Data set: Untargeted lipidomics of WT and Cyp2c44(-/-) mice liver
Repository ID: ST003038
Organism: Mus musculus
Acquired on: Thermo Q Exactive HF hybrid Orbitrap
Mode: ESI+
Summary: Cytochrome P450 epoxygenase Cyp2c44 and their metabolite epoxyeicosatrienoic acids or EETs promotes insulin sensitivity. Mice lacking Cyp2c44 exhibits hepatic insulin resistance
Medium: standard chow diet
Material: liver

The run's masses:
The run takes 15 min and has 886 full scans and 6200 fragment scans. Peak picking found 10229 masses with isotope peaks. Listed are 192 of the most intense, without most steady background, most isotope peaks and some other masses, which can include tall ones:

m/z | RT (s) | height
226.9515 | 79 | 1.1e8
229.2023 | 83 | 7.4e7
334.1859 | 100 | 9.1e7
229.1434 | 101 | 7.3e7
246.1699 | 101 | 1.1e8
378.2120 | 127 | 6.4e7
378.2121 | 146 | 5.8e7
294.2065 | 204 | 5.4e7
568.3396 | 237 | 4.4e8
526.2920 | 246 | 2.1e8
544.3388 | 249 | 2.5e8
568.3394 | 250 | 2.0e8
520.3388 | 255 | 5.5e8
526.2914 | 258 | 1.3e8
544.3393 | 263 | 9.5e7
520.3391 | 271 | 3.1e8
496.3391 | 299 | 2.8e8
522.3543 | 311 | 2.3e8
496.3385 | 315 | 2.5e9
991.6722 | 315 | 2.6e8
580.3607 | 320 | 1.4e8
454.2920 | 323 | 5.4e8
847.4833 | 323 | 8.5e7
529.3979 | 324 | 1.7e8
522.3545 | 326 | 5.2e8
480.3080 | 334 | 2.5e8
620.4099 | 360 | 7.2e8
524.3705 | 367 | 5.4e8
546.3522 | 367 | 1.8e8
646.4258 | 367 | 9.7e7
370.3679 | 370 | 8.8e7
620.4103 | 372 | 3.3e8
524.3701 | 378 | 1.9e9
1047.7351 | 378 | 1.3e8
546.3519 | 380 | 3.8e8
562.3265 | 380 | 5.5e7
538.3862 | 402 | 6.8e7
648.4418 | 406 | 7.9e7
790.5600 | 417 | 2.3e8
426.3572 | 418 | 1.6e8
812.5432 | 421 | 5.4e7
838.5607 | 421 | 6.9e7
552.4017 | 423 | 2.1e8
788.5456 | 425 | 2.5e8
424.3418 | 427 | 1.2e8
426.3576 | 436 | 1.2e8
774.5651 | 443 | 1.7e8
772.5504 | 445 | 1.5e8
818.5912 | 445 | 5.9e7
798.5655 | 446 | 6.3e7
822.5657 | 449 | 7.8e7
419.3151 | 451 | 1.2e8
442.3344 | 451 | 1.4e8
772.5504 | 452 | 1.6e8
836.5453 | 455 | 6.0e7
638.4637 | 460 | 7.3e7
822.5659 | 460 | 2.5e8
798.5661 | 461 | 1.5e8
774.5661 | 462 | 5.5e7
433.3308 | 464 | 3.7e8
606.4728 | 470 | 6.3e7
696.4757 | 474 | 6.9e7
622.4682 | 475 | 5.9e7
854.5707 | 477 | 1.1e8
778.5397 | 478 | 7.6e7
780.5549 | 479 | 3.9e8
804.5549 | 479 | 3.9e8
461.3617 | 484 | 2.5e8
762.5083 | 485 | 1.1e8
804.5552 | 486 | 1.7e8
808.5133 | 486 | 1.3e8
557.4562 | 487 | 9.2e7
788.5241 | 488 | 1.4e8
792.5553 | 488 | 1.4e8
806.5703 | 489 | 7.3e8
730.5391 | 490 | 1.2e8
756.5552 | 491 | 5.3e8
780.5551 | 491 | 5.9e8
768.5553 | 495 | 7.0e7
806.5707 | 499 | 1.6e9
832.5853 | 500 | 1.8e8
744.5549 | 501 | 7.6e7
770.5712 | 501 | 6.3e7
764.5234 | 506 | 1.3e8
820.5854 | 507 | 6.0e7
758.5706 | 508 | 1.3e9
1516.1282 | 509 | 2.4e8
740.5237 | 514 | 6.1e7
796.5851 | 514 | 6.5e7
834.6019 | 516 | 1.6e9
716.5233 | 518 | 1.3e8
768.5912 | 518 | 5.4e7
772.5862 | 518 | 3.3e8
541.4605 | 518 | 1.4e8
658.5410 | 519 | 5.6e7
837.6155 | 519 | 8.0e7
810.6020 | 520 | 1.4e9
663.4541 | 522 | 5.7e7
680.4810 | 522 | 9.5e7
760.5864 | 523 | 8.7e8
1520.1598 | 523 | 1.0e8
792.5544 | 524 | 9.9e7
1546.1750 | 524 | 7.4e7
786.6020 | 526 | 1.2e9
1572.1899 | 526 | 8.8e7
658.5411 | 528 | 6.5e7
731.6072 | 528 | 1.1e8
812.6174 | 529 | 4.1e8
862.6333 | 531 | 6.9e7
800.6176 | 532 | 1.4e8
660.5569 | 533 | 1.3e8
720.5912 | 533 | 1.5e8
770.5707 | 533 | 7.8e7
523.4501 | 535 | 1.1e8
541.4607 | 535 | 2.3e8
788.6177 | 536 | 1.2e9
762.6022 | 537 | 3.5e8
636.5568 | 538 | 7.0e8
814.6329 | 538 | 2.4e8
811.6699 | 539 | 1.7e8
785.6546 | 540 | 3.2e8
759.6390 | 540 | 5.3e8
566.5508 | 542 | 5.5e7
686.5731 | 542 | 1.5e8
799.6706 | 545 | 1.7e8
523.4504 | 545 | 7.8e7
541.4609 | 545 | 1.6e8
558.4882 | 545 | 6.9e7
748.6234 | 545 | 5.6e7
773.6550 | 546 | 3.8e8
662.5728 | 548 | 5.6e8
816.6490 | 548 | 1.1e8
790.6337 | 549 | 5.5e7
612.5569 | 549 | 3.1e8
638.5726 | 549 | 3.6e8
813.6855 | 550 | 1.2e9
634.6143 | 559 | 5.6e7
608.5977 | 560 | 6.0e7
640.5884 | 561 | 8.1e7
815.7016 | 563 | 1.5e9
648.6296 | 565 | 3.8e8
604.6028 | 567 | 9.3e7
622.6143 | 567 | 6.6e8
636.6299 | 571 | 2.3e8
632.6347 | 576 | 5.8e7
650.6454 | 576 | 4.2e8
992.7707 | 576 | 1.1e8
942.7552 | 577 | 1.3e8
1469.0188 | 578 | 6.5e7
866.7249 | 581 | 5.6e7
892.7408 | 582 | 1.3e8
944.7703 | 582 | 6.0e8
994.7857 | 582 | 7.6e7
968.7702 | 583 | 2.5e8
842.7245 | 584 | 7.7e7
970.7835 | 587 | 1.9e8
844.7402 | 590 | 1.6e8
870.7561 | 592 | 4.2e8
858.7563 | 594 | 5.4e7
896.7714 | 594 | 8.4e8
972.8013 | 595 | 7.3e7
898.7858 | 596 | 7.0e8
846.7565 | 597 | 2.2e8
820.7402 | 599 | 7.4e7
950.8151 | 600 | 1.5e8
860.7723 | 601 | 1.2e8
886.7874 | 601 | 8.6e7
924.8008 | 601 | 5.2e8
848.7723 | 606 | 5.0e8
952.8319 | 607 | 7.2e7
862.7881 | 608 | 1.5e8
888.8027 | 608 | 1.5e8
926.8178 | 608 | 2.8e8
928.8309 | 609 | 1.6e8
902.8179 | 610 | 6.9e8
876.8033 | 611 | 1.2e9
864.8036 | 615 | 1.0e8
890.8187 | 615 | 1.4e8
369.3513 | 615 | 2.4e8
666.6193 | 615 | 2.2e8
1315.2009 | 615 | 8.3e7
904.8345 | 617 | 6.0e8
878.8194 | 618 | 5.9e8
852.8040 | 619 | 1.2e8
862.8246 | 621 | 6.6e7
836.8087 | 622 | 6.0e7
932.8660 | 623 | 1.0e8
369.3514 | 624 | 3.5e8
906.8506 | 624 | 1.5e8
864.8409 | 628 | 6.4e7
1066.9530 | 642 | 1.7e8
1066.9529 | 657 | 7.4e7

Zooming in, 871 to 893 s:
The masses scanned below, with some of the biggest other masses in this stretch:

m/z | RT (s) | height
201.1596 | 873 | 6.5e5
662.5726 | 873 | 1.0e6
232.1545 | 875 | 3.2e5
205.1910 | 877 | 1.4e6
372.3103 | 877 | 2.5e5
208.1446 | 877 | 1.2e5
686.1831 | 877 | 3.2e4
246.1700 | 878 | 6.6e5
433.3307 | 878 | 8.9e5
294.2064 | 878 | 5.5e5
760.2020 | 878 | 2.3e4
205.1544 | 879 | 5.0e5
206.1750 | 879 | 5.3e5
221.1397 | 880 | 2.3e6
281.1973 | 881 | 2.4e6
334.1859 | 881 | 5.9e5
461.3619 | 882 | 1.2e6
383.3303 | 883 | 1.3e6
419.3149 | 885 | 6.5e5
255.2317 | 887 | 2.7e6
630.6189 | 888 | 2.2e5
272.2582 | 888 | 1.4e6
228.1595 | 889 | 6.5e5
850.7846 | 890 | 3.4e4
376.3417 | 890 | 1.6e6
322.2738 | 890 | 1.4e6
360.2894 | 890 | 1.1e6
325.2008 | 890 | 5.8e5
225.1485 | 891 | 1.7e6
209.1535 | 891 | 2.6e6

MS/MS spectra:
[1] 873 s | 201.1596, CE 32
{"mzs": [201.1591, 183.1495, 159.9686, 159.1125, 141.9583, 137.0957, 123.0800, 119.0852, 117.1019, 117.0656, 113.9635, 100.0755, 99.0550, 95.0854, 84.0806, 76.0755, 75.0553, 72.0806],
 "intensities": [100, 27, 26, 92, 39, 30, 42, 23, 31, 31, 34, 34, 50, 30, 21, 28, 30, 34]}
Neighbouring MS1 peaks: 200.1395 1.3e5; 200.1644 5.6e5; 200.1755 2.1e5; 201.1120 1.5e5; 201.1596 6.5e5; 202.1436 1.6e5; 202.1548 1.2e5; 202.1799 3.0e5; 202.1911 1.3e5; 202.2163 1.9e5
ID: Tentative composition C10H21N2O2+. (p = 0.52).
Peaks: m/z 72.0806 C4H10N+ | m/z 75.0553 C2H7N2O+ | m/z 76.0755 C3H10NO+ | m/z 84.0806 C5H10N+ | m/z 95.0854 C7H11+ | m/z 99.0550 C4H7N2O+ | m/z 100.0755 C5H10NO+ | m/z 117.0656 C4H9N2O2+ (C6H12 lost) | m/z 117.1019 C5H13N2O+ (C5H8O lost) | m/z 119.0852 C9H11+ | m/z 137.0957 C9H13O+ | m/z 159.1125 C7H15N2O2+ (C3H6 lost) | m/z 183.1495 C10H19N2O+ (H2O lost) | m/z 201.1591 precursor
Ranked candidates for C10H20N2O2 [M+H]+: N'-acetyl-N,N'-di(propan-2-yl)acetohydrazide, CC(=O)N(C(C)C)N(C(C)=O)C(C)C 0.36 | other 0.64

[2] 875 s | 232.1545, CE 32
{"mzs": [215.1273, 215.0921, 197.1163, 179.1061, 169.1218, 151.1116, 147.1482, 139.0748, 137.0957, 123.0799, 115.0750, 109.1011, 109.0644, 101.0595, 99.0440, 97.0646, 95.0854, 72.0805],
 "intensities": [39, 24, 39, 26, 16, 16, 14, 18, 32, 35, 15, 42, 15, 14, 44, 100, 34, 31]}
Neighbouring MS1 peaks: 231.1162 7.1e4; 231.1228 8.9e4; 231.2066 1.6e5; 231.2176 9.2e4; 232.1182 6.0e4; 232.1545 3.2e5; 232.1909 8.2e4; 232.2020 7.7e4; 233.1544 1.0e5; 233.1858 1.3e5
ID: Composition C11H22NO4+; not identified further. (p = 0.98).
Peaks: m/z 95.0854 C7H11+ | m/z 97.0646 C6H9O+ | m/z 99.0440 C5H7O2+ | m/z 101.0595 C5H9O2+ | m/z 109.0644 C7H9O+ | m/z 109.1011 C8H13+ | m/z 115.0750 C6H11O2+ | m/z 137.0957 C9H13O+ | m/z 139.0748 C8H11O2+ | m/z 151.1116 C10H15O+ | m/z 169.1218 C10H17O2+ (CH5NO2 lost) | m/z 179.1061 C11H15O2+ (2 H2O + NH3 lost) | m/z 197.1163 C11H17O3+ (H2O + NH3 lost) | m/z 215.1273 C11H19O4+ (NH3 lost)

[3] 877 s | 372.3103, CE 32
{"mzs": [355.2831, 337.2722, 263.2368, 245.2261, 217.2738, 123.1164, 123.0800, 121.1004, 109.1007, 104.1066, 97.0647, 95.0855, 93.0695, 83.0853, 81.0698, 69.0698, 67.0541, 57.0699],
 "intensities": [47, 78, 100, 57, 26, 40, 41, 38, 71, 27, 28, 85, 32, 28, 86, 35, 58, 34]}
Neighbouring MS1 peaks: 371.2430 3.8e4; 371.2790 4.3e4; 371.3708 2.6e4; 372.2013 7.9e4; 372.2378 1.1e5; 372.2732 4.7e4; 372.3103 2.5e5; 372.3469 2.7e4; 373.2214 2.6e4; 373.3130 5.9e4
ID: Composition C21H42NO4+; not identified further. (p = 1.00).
Peaks: m/z 57.0699 C4H9+ | m/z 67.0541 C5H7+ | m/z 69.0698 C5H9+ | m/z 81.0698 C6H9+ | m/z 83.0853 C6H11+ | m/z 93.0695 C7H9+ | m/z 95.0855 C7H11+ | m/z 97.0647 C6H9O+ | m/z 109.1007 C8H13+ | m/z 245.2261 C18H29+ | m/z 263.2368 C18H31O+ | m/z 337.2722 C21H37O3+ (H2O + NH3 lost) | m/z 355.2831 C21H39O4+ (NH3 lost)

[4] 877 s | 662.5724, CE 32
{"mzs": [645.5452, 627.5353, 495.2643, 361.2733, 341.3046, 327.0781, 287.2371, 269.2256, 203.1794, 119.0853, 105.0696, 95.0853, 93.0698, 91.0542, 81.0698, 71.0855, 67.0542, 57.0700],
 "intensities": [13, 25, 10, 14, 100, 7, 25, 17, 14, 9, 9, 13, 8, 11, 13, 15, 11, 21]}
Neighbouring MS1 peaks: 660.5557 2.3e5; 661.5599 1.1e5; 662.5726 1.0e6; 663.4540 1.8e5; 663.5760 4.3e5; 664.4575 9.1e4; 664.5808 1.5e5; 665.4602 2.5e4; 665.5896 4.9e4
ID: Lipid: DG 18:0_20:4 (C41H72O5, [M+NH4]+). Chain lengths come from the fragments; sn-positions and double-bond positions are open.
Peaks: m/z 57.0700 C4H9+ | m/z 67.0542 C5H7+ | m/z 71.0855 C5H11+ | m/z 81.0698 C6H9+ | m/z 91.0542 C7H7+ | m/z 93.0698 C7H9+ | m/z 95.0853 C7H11+ | m/z 105.0696 C8H9+ | m/z 119.0853 C9H11+ | m/z 203.1794 C15H23+ | m/z 269.2256 C20H29+ | m/z 287.2371 C20H31O+ | m/z 341.3046 C21H41O3+ | m/z 361.2733 C23H37O3+ | m/z 627.5353 C41H71O4+ (H2O + NH3 lost) | m/z 645.5452 C41H73O5+ (NH3 lost)

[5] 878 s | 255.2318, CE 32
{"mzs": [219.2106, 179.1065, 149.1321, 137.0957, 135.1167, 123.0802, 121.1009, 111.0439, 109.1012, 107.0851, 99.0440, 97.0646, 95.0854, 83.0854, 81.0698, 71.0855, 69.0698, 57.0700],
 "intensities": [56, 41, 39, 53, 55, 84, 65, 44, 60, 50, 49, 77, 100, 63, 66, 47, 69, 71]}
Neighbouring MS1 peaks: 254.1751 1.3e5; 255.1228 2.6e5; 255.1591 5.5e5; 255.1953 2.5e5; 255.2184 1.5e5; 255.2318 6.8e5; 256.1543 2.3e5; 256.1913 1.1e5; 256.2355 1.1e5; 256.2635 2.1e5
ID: Composition C16H31O2+; not identified further. (p = 1.00).
Peaks: m/z 57.0700 C4H9+ | m/z 69.0698 C5H9+ | m/z 71.0855 C5H11+ | m/z 81.0698 C6H9+ | m/z 83.0854 C6H11+ | m/z 95.0854 C7H11+ | m/z 97.0646 C6H9O+ | m/z 99.0440 C5H7O2+ | m/z 107.0851 C8H11+ | m/z 109.1012 C8H13+ | m/z 135.1167 C10H15+ | m/z 137.0957 C9H13O+ | m/z 219.2106 C16H27+ (2 H2O lost)

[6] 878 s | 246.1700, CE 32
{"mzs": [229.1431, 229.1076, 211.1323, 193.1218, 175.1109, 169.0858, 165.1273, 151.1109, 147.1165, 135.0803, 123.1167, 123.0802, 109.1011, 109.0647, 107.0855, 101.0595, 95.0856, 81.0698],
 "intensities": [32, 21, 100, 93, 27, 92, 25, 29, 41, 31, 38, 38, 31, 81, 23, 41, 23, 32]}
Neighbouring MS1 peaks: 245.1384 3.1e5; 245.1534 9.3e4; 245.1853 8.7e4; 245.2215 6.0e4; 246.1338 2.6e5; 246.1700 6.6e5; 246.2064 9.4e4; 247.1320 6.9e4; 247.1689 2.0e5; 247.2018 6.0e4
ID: Composition C12H24NO4+; not identified further. (p = 1.00).
Peaks: m/z 81.0698 C6H9+ | m/z 95.0856 C7H11+ | m/z 101.0595 C5H9O2+ | m/z 107.0855 C8H11+ | m/z 109.0647 C7H9O+ | m/z 109.1011 C8H13+ | m/z 135.0803 C9H11O+ | m/z 147.1165 C11H15+ | m/z 151.1109 C10H15O+ | m/z 165.1273 C11H17O+ | m/z 169.0858 C9H13O3+ | m/z 175.1109 C12H15O+ | m/z 193.1218 C12H17O2+ (2 H2O + NH3 lost) | m/z 211.1323 C12H19O3+ (H2O + NH3 lost) | m/z 229.1431 C12H21O4+ (NH3 lost)

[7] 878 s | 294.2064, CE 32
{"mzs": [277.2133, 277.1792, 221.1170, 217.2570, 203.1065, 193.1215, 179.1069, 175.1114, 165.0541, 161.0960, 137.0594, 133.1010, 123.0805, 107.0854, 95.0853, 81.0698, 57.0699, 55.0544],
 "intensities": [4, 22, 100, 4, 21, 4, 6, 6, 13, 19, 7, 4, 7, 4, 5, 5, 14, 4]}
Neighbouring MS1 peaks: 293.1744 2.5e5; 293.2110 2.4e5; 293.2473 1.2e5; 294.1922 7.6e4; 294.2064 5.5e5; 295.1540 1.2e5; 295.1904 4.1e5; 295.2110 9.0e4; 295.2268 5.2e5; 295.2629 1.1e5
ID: Composition C17H28NO3+; not identified further. (p = 1.00).
Peaks: m/z 57.0699 C4H9+ | m/z 81.0698 C6H9+ | m/z 95.0853 C7H11+ | m/z 137.0594 C8H9O2+ | m/z 161.0960 C11H13O+ | m/z 165.0541 C9H9O3+ | m/z 175.1114 C12H15O+ | m/z 179.1069 C11H15O2+ | m/z 221.1170 C13H17O3+ (C4H11N lost) | m/z 277.1792 C17H25O3+ (NH3 lost)

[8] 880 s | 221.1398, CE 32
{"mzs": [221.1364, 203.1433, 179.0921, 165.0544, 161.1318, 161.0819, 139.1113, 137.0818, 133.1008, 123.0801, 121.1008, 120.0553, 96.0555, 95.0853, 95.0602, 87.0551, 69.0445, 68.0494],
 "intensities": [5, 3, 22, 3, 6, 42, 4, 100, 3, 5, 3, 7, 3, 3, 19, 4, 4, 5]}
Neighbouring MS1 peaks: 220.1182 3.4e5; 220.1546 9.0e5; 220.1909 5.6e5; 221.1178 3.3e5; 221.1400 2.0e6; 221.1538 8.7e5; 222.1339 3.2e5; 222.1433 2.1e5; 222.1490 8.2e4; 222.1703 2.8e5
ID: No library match. Ranked ion formulas (unconfirmed): C11H17N4O+, score 0.25. Mass differences fit C3H6 to 179.0921. Small ions: 161.1318 C12H17+, 95.0602 C5H7N2+, 68.0494 C4H6N+.

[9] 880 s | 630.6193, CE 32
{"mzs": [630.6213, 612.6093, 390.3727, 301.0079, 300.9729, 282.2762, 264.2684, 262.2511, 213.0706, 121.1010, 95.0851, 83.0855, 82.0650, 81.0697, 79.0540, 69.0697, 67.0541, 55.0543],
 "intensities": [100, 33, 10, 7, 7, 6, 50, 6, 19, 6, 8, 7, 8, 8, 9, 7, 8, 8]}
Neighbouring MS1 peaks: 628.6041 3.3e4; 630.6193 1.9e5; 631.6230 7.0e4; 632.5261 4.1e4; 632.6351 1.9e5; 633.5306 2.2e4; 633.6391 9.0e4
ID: Lipid: Cer 18:1;O2/24:1 (C42H81NO3, [M+H-H2O]+).
Peaks: m/z 55.0543 C4H7+ | m/z 67.0541 C5H7+ | m/z 69.0697 C5H9+ | m/z 79.0540 C6H7+ | m/z 81.0697 C6H9+ | m/z 82.0650 C5H8N+ | m/z 83.0855 C6H11+ | m/z 95.0851 C7H11+ | m/z 262.2511 C18H32N+ | m/z 264.2684 C18H34N+ | m/z 390.3727 C26H48NO+ | m/z 612.6093 C42H78NO+ (H2O lost) | m/z 630.6213 precursor

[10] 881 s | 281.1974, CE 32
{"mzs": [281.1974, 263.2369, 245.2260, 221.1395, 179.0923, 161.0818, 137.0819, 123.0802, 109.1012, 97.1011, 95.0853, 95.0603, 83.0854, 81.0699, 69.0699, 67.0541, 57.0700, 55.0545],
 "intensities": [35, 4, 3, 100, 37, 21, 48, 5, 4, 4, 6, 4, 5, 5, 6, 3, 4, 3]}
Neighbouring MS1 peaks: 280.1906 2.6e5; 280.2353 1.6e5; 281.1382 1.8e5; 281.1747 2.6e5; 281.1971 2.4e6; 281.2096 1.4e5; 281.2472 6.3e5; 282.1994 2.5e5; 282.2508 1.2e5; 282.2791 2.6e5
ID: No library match. Ranked ion formulas (unconfirmed): C14H25N4O2+, score 0.28. Small ions: 95.0853 C7H11+, 83.0854 C6H11+, 81.0699 C6H9+, 69.0699 C5H9+.

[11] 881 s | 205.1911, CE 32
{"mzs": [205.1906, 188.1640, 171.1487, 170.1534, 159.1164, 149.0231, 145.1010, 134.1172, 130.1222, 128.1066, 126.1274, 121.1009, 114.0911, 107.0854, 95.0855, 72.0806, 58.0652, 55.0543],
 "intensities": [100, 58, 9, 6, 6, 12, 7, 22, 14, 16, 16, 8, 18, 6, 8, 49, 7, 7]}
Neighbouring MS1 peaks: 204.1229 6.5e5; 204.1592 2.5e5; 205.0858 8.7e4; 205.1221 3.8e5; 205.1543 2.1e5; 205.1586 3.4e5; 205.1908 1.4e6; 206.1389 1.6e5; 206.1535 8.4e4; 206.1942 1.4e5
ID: Ion C10H25N2O2+, likely [M+H]+ of C10H24N2O2; structure open. (p = 0.92). Likely class: Organonitrogen compounds.
Peaks: m/z 55.0543 C4H7+ | m/z 58.0652 C3H8N+ | m/z 72.0806 C4H10N+ | m/z 95.0855 C7H11+ | m/z 107.0854 C8H11+ | m/z 126.1274 C8H16N+ | m/z 128.1066 C7H14NO+ | m/z 130.1222 C7H16NO+ (C3H9NO lost) | m/z 134.1172 C6H16NO2+ (C4H9N lost) | m/z 170.1534 C10H20NO+ (H2O + NH3 lost) | m/z 171.1487 C9H19N2O+ | m/z 188.1640 C10H22NO2+ (NH3 lost) | m/z 205.1906 precursor

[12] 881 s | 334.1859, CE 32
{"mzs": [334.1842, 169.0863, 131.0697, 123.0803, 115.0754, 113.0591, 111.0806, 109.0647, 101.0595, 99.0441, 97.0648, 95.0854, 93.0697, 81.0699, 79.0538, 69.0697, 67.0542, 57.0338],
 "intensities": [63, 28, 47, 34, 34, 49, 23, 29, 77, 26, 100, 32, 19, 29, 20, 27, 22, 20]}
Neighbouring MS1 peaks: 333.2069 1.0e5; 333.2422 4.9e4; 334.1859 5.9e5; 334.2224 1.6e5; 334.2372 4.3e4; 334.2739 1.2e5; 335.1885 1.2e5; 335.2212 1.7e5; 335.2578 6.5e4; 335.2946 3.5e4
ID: Ion C15H28NO7+, likely [M+NH4]+ of C15H24O7; structure open. (p = 0.88).
Peaks: m/z 57.0338 C3H5O+ | m/z 67.0542 C5H7+ | m/z 69.0697 C5H9+ | m/z 79.0538 C6H7+ | m/z 81.0699 C6H9+ | m/z 93.0697 C7H9+ | m/z 95.0854 C7H11+ | m/z 97.0648 C6H9O+ | m/z 99.0441 C5H7O2+ | m/z 101.0595 C5H9O2+ | m/z 109.0647 C7H9O+ | m/z 111.0806 C7H11O+ | m/z 113.0591 C6H9O2+ | m/z 115.0754 C6H11O2+ | m/z 131.0697 C6H11O3+ | m/z 169.0863 C9H13O3+ | m/z 334.1842 precursor

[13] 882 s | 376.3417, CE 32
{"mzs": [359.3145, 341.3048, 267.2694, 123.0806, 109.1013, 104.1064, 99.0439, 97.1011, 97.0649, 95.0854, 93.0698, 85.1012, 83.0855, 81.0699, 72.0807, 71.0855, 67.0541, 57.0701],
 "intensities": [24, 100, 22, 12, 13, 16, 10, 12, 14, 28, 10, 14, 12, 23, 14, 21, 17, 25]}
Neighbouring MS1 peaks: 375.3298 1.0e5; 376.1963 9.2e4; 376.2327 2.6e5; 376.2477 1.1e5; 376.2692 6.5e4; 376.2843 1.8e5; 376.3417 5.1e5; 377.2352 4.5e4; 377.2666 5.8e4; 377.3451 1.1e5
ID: Probably MG 18:0, C21H42O4, as [M+NH4]+. (p = 0.81) The spectrum may be mixed.
Peaks: m/z 57.0701 C4H9+ | m/z 67.0541 C5H7+ | m/z 71.0855 C5H11+ | m/z 81.0699 C6H9+ | m/z 83.0855 C6H11+ | m/z 85.1012 C6H13+ | m/z 93.0698 C7H9+ | m/z 95.0854 C7H11+ | m/z 97.0649 C6H9O+ | m/z 97.1011 C7H13+ | m/z 99.0439 C5H7O2+ | m/z 109.1013 C8H13+ | m/z 267.2694 C18H35O+ | m/z 341.3048 C21H41O3+ (H2O + NH3 lost) | m/z 359.3145 C21H43O4+ (NH3 lost)

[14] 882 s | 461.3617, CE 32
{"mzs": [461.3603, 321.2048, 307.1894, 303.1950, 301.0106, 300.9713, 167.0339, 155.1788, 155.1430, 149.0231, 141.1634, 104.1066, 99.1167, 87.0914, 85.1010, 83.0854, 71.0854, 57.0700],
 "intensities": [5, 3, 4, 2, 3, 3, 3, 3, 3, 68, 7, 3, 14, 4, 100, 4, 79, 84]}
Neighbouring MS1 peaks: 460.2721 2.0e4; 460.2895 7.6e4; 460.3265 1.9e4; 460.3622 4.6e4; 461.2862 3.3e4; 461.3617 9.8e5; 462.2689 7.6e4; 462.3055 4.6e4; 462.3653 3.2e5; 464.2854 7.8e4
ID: Tentatively CC(C)CCCCCCCCOC(=O)c1ccccc1C(=O)OCCCCCCCC(C)C or a related isomer (C29H48O4, [M+H]+). (p = 0.51). Likely class: Benzene and substituted derivatives.
Peaks: m/z 57.0700 C4H9+ | m/z 71.0854 C5H11+ | m/z 83.0854 C6H11+ | m/z 85.1010 C6H13+ | m/z 99.1167 C7H15+ | m/z 141.1634 C10H21+ | m/z 149.0231 C8H5O3+ | m/z 307.1894 C18H27O4+ | m/z 461.3603 precursor
Ranked candidates for C29H48O4 [M+H]+: CC(C)CCCCCCCCOC(=O)c1ccccc1C(=O)OCCCCCCCC(C)C 0.08 | 1-O-decyl 2-O-undecyl benzene-1,2-dicarboxylate, CCCCCCCCCCCOC(=O)c1ccccc1C(=O)OCCCCCCCCCC 0.08 | CC(C)CCCCCCCCCCOC(=O)c1ccccc1C(=O)OCCCCCC(C)C 0.05 | 1-O-decyl 2-O-(9-methyldecyl) benzene-1,2-dicarboxylate, CCCCCCCCCCOC(=O)c1ccccc1C(=O)OCCCCCCCCC(C)C 0.04 | 2-O-(8-methylnonyl) 1-O-undecyl benzene-1,2-dicarboxylate, CCCCCCCCCCCOC(=O)c1ccccc1C(=O)OCCCCCCCC(C)C 0.03 | other 0.72

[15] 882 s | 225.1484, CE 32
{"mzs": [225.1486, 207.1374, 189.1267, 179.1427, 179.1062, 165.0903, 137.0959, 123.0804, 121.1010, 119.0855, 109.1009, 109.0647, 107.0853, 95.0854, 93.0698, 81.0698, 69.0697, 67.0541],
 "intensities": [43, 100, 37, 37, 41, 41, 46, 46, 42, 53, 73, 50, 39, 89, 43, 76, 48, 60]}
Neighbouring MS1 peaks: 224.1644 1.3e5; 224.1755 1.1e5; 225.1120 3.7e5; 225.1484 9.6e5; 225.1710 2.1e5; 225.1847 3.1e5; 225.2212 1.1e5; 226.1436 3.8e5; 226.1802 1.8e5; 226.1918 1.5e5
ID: Ion C13H21O3+, likely [M+H]+ of C13H20O3; structure open. (p = 0.75) The spectrum may be mixed.
Peaks: m/z 67.0541 C5H7+ | m/z 69.0697 C5H9+ | m/z 81.0698 C6H9+ | m/z 93.0698 C7H9+ | m/z 95.0854 C7H11+ | m/z 107.0853 C8H11+ | m/z 109.0647 C7H9O+ | m/z 109.1009 C8H13+ | m/z 119.0855 C9H11+ | m/z 137.0959 C9H13O+ (C4H8O2 lost) | m/z 165.0903 C10H13O2+ (C3H8O lost) | m/z 179.1062 C11H15O2+ (C2H6O lost) | m/z 179.1427 C12H19O+ (CH2O2 lost) | m/z 189.1267 C13H17O+ (2 H2O lost) | m/z 207.1374 C13H19O2+ (H2O lost) | m/z 225.1486 precursor

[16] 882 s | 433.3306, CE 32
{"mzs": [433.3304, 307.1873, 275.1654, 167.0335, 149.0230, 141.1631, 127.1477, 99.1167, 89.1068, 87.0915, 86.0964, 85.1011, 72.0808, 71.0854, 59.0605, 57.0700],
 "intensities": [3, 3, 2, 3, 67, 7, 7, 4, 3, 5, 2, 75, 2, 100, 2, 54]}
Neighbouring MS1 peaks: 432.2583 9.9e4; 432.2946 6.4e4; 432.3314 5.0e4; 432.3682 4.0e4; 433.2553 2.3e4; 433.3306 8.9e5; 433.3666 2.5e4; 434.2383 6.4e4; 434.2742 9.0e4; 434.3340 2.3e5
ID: Ion C27H45O4+, likely [M+H]+ of C27H44O4; structure open. (p = 0.91). Likely class: Benzene and substituted derivatives.
Peaks: m/z 57.0700 C4H9+ | m/z 71.0854 C5H11+ | m/z 85.1011 C6H13+ | m/z 99.1167 C7H15+ | m/z 127.1477 C9H19+ | m/z 141.1631 C10H21+ | m/z 149.0230 C8H5O3+ | m/z 433.3304 precursor
Ranked candidates for C27H44O4 [M+H]+: CC(C)CCCCCCCOC(=O)c1ccccc1C(=O)OCCCCCCC(C)C 0.14 | 2-O-decyl 1-O-nonyl benzene-1,2-dicarboxylate, CCCCCCCCCCOC(=O)c1ccccc1C(=O)OCCCCCCCCC 0.09 | other 0.77

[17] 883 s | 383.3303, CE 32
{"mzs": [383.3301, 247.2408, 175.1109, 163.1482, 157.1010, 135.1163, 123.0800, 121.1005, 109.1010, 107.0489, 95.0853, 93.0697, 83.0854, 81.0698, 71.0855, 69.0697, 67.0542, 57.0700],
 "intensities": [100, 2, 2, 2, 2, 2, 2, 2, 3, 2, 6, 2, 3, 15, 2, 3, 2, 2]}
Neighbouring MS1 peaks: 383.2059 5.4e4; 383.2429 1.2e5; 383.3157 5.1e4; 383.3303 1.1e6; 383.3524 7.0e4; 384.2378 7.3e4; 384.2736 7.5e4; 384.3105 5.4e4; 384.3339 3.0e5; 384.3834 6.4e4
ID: Tentatively 3,5-cholestadien-7-one, CC(C)CCCC(C)C1CCC2C3C(=O)C=C4C=CCCC4(C)C3CCC12C or a related isomer (C27H42O, [M+H]+). (p = 0.51). Likely class: Steroids and steroid derivatives.
Peaks: m/z 57.0700 C4H9+ | m/z 67.0542 C5H7+ | m/z 69.0697 C5H9+ | m/z 71.0855 C5H11+ | m/z 81.0698 C6H9+ | m/z 83.0854 C6H11+ | m/z 93.0697 C7H9+ | m/z 95.0853 C7H11+ | m/z 107.0489 C7H7O+ | m/z 109.1010 C8H13+ | m/z 135.1163 C10H15+ | m/z 157.1010 C12H13+ | m/z 163.1482 C12H19+ | m/z 175.1109 C12H15O+ | m/z 247.2408 C18H31+ | m/z 383.3301 precursor
Ranked candidates for C27H42O [M+H]+: 3,5-cholestadien-7-one, CC(C)CCCC(C)C1CCC2C3C(=O)C=C4C=CCCC4(C)C3CCC12C 0.41 | CC(C)CCCC(C)C1CCC2C3=CC=C4CC(=O)CCC4(C)C3CCC21C 0.20 | CC(C)CCCC(C)C1CCC2C3=CC(=O)C4CC=CCC4(C)C3CCC21C 0.06 | other 0.33

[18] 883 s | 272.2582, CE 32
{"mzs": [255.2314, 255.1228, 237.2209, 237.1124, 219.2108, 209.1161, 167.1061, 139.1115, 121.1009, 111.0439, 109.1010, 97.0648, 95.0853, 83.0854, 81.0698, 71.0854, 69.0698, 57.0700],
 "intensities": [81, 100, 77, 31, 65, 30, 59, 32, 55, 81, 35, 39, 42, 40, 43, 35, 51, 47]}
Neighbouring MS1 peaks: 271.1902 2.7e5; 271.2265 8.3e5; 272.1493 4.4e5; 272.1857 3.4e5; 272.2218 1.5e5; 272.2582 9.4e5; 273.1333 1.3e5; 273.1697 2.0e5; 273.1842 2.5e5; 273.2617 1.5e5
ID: Ion C16H34NO2+, likely [M+NH4]+ of C16H30O2; structure open. (p = 0.82) The spectrum may be mixed.
Peaks: m/z 57.0700 C4H9+ | m/z 69.0698 C5H9+ | m/z 71.0854 C5H11+ | m/z 81.0698 C6H9+ | m/z 83.0854 C6H11+ | m/z 95.0853 C7H11+ | m/z 97.0648 C6H9O+ | m/z 109.1010 C8H13+ | m/z 139.1115 C9H15O+ | m/z 219.2108 C16H27+ (2 H2O + NH3 lost) | m/z 237.2209 C16H29O+ (H2O + NH3 lost) | m/z 255.2314 C16H31O2+ (NH3 lost)

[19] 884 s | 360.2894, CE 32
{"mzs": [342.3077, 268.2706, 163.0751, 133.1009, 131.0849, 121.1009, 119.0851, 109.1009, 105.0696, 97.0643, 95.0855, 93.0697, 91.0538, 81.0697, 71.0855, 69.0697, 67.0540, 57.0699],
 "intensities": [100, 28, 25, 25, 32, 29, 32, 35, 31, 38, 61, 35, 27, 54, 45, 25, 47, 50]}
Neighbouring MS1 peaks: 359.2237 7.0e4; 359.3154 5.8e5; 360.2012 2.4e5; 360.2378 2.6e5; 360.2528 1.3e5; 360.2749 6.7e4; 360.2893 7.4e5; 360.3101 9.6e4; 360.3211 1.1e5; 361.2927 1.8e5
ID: Tentative composition C23H38NO2+. This spectrum alone may not be enough to confirm it. (p = 0.65) The spectrum may be mixed.
Peaks: m/z 57.0699 C4H9+ | m/z 67.0540 C5H7+ | m/z 69.0697 C5H9+ | m/z 71.0855 C5H11+ | m/z 81.0697 C6H9+ | m/z 91.0538 C7H7+ | m/z 93.0697 C7H9+ | m/z 95.0855 C7H11+ | m/z 97.0643 C6H9O+ | m/z 105.0696 C8H9+ | m/z 109.1009 C8H13+ | m/z 119.0851 C9H11+ | m/z 131.0849 C10H11+ | m/z 133.1009 C10H13+ | m/z 163.0751 C10H11O2+
Ranked candidates for C23H37NO2 [M+H]+: CC(C)(C)c1cc(CCC(=O)NC2CCCCC2)cc(C(C)(C)C)c1O 0.45 | other 0.55

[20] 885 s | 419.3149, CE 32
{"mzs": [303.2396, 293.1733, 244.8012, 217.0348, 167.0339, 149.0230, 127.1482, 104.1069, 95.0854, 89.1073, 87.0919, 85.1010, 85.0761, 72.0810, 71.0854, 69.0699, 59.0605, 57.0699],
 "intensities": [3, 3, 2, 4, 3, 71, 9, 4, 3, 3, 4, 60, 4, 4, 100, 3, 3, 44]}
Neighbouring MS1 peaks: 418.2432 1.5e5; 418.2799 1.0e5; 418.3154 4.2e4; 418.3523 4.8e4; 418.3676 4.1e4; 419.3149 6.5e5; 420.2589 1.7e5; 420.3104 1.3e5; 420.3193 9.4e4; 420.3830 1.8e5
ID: Ion C26H43O4+, likely [M+H]+ of C26H42O4; structure open. (p = 0.96). Likely class: Benzene and substituted derivatives.
Peaks: m/z 57.0699 C4H9+ | m/z 71.0854 C5H11+ | m/z 85.1010 C6H13+ | m/z 127.1482 C9H19+ | m/z 149.0230 C8H5O3+

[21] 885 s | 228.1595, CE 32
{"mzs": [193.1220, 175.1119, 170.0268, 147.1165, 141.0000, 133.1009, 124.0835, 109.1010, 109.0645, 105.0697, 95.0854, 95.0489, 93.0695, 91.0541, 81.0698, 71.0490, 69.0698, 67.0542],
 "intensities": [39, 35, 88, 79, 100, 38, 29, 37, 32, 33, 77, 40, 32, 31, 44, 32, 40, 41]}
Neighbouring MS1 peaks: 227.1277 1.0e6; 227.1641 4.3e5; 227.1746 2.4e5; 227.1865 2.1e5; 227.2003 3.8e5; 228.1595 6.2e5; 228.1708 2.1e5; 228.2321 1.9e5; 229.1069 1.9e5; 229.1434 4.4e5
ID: Composition C12H22NO3+; not identified further. (p = 0.92) The spectrum may be mixed.
Peaks: m/z 67.0542 C5H7+ | m/z 69.0698 C5H9+ | m/z 71.0490 C4H7O+ | m/z 81.0698 C6H9+ | m/z 91.0541 C7H7+ | m/z 93.0695 C7H9+ | m/z 95.0489 C6H7O+ | m/z 95.0854 C7H11+ | m/z 105.0697 C8H9+ | m/z 109.0645 C7H9O+ | m/z 109.1010 C8H13+ | m/z 133.1009 C10H13+ | m/z 147.1165 C11H15+ | m/z 175.1119 C12H15O+ (2 H2O + NH3 lost) | m/z 193.1220 C12H17O2+ (H2O + NH3 lost)

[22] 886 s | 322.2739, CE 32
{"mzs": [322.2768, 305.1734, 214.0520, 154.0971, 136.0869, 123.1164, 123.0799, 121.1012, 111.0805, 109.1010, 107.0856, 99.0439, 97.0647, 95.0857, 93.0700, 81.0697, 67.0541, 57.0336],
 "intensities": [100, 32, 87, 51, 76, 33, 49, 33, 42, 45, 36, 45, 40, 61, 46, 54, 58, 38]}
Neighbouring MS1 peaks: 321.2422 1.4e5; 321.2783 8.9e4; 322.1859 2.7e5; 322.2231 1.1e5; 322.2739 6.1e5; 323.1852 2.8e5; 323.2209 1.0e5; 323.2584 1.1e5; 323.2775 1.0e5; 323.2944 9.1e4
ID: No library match. No confident formula. Small ions: 109.1010 C8H13+, 107.0856 C8H11+, 95.0857 C7H11+, 93.0700 C7H9+, 81.0697 C6H9+, 67.0541 C5H7+, 57.0336 C3H5O+.

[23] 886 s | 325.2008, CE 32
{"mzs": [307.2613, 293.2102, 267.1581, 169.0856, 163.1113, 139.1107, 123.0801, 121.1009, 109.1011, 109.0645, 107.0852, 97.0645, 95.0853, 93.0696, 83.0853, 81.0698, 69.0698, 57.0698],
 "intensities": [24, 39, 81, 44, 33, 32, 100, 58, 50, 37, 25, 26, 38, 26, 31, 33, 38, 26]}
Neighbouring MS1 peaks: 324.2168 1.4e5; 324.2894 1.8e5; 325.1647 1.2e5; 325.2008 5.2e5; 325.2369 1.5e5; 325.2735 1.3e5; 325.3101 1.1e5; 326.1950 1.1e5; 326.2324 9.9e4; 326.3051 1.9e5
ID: Ion C18H29O5+, likely [M+H]+ of C18H28O5; structure open. (p = 0.77) The spectrum may be mixed.
Peaks: m/z 57.0698 C4H9+ | m/z 69.0698 C5H9+ | m/z 81.0698 C6H9+ | m/z 83.0853 C6H11+ | m/z 93.0696 C7H9+ | m/z 95.0853 C7H11+ | m/z 97.0645 C6H9O+ | m/z 107.0852 C8H11+ | m/z 109.0645 C7H9O+ | m/z 109.1011 C8H13+ | m/z 139.1107 C9H15O+ | m/z 163.1113 C11H15O+ | m/z 169.0856 C9H13O3+ | m/z 267.1581 C15H23O4+ (C3H6O lost)

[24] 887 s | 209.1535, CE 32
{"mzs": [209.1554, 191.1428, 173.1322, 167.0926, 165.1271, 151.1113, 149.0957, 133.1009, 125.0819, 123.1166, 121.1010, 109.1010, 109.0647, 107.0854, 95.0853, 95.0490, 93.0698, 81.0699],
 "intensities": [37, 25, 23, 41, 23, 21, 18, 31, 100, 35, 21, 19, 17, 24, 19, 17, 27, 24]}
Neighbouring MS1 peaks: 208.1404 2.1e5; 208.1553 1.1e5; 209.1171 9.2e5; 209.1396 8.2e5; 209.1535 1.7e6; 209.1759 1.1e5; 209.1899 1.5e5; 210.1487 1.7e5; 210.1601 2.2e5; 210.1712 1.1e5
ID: Composition C13H21O2+; not identified further. (p = 1.00) The spectrum may be mixed.
Peaks: m/z 81.0699 C6H9+ | m/z 93.0698 C7H9+ | m/z 95.0490 C6H7O+ | m/z 95.0853 C7H11+ | m/z 107.0854 C8H11+ | m/z 109.0647 C7H9O+ | m/z 109.1010 C8H13+ | m/z 133.1009 C10H13+ (C3H8O2 lost) | m/z 149.0957 C10H13O+ (C3H8O lost) | m/z 151.1113 C10H15O+ (C3H6O lost) | m/z 165.1271 C11H17O+ (C2H4O lost) | m/z 173.1322 C13H17+ (2 H2O lost) | m/z 191.1428 C13H19O+ (H2O lost) | m/z 209.1554 precursor

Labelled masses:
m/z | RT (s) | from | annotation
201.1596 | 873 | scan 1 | tentatively C10H21N2O2+
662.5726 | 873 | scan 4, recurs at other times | DG 18:0_20:4, C41H72O5 [M+NH4]+ (perhaps background, or a peak's tail)
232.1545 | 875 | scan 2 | C11H22NO4+
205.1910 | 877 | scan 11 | probably C10H24N2O2 [M+H]+
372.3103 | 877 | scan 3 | C21H42NO4+
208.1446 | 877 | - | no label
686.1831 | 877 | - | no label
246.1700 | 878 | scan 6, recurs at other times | C12H24NO4+ (perhaps background, or a peak's tail)
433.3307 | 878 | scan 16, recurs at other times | probably C27H44O4 [M+H]+ (perhaps background, or a peak's tail)
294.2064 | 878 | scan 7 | C17H28NO3+
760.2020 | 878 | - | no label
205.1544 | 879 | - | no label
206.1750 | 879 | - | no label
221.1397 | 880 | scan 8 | no label
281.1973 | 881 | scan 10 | no label
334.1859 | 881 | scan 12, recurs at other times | probably C15H24O7 [M+NH4]+ (perhaps background, or a peak's tail)
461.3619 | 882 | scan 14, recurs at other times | tentatively CC(C)CCCCCCCCOC(=O)c1ccccc1C(=O)OCCCCCCCC(C)C or an isomer, C29H48O4 [M+H]+, usually a lab contaminant (perhaps background, or a peak's tail)
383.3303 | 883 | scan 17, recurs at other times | tentatively 3,5-cholestadien-7-one or an isomer, C27H42O [M+H]+ (perhaps background, or a peak's tail)
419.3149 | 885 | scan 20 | probably C26H42O4 [M+H]+
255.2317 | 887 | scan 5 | C16H31O2+
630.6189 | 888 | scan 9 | Cer 18:1;O2/24:1, C42H81NO3 [M+H-H2O]+
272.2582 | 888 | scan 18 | probably C16H30O2 [M+NH4]+ (the spectrum may be mixed)
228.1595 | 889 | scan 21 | C12H22NO3+ (the spectrum may be mixed)
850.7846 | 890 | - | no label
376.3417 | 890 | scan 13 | likely MG 18:0, C21H42O4 [M+NH4]+ (the spectrum may be mixed)
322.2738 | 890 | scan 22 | no label
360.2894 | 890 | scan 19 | tentatively C23H38NO2+ (the spectrum may be mixed)
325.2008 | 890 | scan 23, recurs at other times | probably C18H28O5 [M+H]+ (the spectrum may be mixed) (perhaps background, or a peak's tail)
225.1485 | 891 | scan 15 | probably C13H20O3 [M+H]+ (the spectrum may be mixed)
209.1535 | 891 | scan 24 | C13H21O2+ (the spectrum may be mixed)